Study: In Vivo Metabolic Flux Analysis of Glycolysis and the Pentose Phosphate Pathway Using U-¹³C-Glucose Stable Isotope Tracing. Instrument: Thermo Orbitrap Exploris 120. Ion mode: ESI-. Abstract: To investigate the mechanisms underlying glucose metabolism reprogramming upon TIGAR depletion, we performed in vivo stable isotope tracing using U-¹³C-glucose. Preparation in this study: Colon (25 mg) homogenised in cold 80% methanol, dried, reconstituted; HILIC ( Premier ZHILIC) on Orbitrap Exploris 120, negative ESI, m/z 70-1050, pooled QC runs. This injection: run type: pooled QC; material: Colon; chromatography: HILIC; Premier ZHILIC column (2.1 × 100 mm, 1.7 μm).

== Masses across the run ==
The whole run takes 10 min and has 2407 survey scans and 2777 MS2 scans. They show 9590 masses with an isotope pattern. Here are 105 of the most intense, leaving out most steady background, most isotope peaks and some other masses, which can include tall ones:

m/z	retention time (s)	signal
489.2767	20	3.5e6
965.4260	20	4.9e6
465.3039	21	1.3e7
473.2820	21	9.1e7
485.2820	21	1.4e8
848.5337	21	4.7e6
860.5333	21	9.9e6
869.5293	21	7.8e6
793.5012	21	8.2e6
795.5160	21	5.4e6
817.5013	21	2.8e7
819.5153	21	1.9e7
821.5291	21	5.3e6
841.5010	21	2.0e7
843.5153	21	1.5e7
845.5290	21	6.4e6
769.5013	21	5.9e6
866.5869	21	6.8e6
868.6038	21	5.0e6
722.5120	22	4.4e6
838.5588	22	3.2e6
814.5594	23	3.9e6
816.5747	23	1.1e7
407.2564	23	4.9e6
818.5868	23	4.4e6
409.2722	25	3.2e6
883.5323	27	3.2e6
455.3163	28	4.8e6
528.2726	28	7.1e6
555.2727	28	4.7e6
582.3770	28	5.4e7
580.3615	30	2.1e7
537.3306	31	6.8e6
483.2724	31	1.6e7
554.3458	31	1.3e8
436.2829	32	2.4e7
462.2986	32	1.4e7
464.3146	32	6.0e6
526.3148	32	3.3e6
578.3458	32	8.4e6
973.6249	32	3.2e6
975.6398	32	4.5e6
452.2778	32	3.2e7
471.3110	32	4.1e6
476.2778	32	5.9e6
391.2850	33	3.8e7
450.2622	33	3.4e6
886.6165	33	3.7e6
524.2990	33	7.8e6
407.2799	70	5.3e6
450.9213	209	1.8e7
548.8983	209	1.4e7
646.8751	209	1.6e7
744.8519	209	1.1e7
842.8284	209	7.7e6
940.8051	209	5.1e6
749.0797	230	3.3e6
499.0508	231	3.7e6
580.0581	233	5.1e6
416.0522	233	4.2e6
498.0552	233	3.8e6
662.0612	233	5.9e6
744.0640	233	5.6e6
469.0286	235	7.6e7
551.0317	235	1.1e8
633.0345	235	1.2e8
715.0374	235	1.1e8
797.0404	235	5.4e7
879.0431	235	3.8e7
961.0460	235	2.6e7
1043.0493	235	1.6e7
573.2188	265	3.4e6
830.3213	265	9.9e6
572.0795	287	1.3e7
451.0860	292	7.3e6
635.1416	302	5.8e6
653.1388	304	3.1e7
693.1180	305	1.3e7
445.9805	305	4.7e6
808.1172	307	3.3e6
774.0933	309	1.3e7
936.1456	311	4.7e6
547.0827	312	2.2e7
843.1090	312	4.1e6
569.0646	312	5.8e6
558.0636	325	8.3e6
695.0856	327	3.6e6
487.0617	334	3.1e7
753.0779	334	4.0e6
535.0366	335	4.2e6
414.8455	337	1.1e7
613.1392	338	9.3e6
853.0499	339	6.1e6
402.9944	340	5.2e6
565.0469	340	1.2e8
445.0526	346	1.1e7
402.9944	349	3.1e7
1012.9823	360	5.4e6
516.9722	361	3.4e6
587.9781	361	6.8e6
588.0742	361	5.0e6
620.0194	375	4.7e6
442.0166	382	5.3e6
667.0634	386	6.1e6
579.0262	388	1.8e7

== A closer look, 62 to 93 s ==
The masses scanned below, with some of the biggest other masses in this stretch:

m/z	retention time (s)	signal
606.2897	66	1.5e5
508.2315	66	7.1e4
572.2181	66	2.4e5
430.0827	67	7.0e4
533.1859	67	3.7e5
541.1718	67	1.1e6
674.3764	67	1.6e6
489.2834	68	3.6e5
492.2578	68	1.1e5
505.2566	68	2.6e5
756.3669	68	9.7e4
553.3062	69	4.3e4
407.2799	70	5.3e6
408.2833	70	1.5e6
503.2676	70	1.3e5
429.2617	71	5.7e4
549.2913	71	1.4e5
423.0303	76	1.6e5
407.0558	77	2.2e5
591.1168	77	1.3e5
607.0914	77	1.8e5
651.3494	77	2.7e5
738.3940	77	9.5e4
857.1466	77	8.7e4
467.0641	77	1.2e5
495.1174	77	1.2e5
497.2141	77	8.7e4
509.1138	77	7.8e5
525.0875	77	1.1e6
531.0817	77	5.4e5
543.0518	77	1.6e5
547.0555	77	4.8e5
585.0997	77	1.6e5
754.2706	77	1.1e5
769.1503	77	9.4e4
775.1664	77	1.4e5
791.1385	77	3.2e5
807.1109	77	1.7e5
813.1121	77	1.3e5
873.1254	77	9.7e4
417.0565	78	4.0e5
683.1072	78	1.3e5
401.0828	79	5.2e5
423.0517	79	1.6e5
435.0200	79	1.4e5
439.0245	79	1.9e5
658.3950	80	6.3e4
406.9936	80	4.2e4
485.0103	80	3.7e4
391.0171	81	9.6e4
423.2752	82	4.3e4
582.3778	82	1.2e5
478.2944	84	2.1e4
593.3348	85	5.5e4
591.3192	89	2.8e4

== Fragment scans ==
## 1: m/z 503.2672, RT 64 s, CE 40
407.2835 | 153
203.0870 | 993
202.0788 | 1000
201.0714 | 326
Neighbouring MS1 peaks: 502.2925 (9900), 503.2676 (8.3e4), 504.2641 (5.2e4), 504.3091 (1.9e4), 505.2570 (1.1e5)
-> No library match. Ranked ion formulas (unconfirmed): C25H43O8S- 0.20.

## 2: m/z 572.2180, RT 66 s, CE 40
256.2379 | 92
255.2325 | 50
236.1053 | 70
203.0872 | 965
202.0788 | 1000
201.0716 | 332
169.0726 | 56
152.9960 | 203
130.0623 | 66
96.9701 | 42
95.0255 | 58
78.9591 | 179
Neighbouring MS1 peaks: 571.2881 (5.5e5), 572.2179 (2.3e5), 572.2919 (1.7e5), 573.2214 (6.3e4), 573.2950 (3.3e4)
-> Formula only (level 4): C26H33FN7O5P, [M-H]-.
Fragment ions: m/z 169.0726 C6H9N4O2-; m/z 130.0623 C4H8N3O2-; m/z 96.9701 H2O4P-; m/z 78.9591 O3P-

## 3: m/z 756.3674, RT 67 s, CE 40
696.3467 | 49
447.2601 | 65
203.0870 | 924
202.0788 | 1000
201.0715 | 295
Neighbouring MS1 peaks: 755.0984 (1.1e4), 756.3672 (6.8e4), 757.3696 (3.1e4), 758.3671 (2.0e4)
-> Formula C41H49F2N7O5 ([M-H]-), rings plus double bonds: 20. No structure assigned.
Fragment ions: m/z 696.3467 C39H44F2N7O3- (loss of C2H4O2)

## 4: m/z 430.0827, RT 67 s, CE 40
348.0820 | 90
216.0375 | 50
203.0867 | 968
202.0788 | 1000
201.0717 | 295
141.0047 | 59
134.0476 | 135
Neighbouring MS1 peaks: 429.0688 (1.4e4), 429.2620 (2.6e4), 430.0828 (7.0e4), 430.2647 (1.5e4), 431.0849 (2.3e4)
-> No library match. Ranked ion formulas (unconfirmed): C21H15F3N3O2S- 0.52. If right, neutral C21H16F3N3O2S, [M-H]-. Under C21H15F3N3O2S-: fragment formulas: 348.0820 C19H14N3O2S-, 216.0375 C11H4F2N3-.

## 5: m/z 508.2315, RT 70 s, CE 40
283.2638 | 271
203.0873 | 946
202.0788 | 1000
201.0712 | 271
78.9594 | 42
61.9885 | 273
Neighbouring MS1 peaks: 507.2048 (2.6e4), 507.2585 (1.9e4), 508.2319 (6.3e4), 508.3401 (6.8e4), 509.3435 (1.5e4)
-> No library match. Ranked ion formulas (unconfirmed): C22H39NO10P- 0.78. Under C22H39NO10P-: assigned ions: 283.2638 C18H35O2-, 78.9594 O3P-. The spectrum may be mixed.

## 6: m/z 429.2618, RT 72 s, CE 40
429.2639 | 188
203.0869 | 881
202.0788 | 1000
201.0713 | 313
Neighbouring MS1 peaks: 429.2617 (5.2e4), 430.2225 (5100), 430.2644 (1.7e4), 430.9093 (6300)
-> The ion is C24H38NaO5-. This ion alone may not settle the call.

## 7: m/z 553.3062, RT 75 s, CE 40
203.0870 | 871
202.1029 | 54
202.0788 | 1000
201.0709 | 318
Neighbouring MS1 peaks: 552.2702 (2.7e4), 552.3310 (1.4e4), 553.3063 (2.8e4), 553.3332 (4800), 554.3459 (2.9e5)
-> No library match. Ranked ion formulas (unconfirmed): C27H45N4O6S- 0.13.

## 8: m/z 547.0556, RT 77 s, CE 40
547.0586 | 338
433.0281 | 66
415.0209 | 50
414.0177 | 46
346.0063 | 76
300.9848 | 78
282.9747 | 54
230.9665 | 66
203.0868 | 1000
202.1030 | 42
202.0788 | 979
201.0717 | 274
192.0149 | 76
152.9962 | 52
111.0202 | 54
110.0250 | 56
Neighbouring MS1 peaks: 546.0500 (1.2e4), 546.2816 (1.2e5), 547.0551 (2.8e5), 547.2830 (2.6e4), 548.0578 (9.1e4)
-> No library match. Formula: undetermined.

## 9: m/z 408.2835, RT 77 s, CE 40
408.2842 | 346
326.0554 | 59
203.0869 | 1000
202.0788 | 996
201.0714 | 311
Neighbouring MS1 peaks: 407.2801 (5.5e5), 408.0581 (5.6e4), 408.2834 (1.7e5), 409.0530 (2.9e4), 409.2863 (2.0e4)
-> The ion is C24H39O5-. The selected precursor is its M+1 isotope peak.

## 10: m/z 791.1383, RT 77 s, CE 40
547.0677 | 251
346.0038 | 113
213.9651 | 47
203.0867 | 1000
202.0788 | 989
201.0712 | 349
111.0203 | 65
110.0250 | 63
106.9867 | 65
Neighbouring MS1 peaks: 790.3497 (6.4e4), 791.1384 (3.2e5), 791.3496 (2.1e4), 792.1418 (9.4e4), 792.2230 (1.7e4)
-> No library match. Formula: undetermined.

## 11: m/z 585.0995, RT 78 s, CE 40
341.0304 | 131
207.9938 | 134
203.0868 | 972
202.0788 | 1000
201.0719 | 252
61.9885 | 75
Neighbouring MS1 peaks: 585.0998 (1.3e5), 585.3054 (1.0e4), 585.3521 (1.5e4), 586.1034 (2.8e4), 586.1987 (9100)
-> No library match. Ranked ion formulas (unconfirmed): C18H27N4O14P2- 0.90. If right, neutral C18H28N4O14P2, [M-H]-.

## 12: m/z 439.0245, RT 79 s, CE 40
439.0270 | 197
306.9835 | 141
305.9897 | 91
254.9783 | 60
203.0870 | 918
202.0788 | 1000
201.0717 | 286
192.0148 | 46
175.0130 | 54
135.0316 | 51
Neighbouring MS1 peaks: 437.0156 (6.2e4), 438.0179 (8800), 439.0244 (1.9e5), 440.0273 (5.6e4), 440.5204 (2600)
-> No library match. Formula: undetermined. Mass differences fit C5H8O4 to 306.9835.

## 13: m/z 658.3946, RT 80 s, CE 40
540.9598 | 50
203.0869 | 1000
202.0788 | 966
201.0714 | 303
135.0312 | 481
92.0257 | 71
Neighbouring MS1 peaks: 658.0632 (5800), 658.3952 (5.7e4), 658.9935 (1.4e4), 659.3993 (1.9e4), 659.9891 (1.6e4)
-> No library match. Formula: undetermined.

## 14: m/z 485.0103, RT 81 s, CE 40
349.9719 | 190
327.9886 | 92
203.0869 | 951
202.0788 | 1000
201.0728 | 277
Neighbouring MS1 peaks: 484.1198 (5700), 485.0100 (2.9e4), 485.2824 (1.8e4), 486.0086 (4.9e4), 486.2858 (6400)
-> Probably not a sample metabolite as such: copper adduct ion, CuC11H21N3O12Cl-. Estimated probability 0.60. The spectrum may be mixed.

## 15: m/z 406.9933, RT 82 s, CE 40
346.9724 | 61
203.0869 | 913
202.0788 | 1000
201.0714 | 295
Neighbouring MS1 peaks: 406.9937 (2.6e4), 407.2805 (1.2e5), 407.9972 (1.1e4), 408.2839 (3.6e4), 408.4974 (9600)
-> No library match. Ranked ion formulas (unconfirmed): C17H12ClN2O4S2- 0.15. The spectrum may be mixed.

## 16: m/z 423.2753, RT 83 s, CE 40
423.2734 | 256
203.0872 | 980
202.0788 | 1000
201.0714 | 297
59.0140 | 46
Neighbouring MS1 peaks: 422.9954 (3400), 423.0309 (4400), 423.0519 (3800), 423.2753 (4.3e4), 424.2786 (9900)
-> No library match. Ranked ion formulas (unconfirmed): C24H39O6- 0.63.

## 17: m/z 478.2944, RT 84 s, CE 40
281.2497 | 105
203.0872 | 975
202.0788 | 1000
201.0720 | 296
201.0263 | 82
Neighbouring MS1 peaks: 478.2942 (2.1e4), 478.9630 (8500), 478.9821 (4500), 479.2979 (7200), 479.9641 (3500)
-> Ion formula probably C23H45NO7P-. Estimated probability 0.66.

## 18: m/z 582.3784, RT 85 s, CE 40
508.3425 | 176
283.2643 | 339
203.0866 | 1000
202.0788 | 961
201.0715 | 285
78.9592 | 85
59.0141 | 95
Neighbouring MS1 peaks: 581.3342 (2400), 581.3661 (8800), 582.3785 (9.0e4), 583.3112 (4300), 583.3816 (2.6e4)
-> Ion C28H57NO9P-, likely [M+CH3COO]- of C26H54NO7P; structure open. Estimated probability 0.90. Likely class: Glycerophospholipids.
Fragment ions: m/z 283.2643 C18H35O2-; m/z 78.9592 O3P-; m/z 59.0141 C2H3O2-

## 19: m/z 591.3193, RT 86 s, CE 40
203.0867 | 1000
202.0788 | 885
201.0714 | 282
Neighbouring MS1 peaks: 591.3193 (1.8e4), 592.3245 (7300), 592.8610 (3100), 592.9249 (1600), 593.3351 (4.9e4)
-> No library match. Ranked ion formulas (unconfirmed): C29H51O10S- 0.26.

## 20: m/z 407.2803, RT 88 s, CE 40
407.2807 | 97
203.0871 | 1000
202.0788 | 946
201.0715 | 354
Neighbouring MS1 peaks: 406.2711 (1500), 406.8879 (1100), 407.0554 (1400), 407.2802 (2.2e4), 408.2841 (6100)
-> Likely Muricholic acid, CC(CCC(=O)O)C1CCC2C3C(O)C(O)C4CC(O)CCC4(C)C3CCC12C or a close isomer (C24H40O5, [M-H]-).

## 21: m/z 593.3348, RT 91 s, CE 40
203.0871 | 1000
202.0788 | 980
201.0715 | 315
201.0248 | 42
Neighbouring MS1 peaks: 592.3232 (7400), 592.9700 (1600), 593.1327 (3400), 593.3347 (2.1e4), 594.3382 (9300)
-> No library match. Ranked ion formulas (unconfirmed): C29H53O10S- 0.19.

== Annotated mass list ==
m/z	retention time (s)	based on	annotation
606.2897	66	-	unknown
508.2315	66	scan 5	unknown
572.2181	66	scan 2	probably C26H33FN7O5P [M-H]-
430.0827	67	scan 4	unknown
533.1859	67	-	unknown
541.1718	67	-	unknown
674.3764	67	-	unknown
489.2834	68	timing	probably [M-H+CH3COONa]- of the molecule that gives 407.2799 (likely Muricholic acid or an isomer)
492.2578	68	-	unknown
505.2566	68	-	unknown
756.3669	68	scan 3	probably C41H49F2N7O5 [M-H]-
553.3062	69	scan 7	unknown
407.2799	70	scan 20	likely Muricholic acid or an isomer, C24H40O5 [M-H]-
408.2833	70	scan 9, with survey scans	probably an isotope peak of 407.2799
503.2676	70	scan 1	unknown
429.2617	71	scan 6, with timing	probably [M+Na-2H]- of the molecule that gives 407.2799 (likely Muricholic acid or an isomer)
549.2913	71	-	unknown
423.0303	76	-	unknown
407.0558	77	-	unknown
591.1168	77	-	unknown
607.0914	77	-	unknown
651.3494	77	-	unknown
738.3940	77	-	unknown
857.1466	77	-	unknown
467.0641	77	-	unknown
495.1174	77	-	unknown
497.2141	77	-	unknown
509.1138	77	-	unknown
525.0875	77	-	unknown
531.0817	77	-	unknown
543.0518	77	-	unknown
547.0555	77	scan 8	unknown
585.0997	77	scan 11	unknown
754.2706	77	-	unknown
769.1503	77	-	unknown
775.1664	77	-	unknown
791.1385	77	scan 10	unknown
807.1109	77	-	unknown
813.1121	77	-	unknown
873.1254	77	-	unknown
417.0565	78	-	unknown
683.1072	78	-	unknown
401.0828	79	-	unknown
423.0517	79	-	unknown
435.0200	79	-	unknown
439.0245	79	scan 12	unknown
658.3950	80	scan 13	unknown
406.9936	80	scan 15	unknown
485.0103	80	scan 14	probably a copper adduct ion
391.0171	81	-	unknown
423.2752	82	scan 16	unknown
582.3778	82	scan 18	probably C26H54NO7P [M+CH3COO]-
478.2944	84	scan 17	tentatively C23H45NO7P-
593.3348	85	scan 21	unknown
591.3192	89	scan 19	unknown

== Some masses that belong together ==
- At 70 s, 3 masses probably come from one molecule, likely Muricholic acid or an isomer (C24H40O5): 407.2799 [M-H]-, 429.2617 [M+Na-2H]- and 489.2834 [M-H+CH3COONa]-.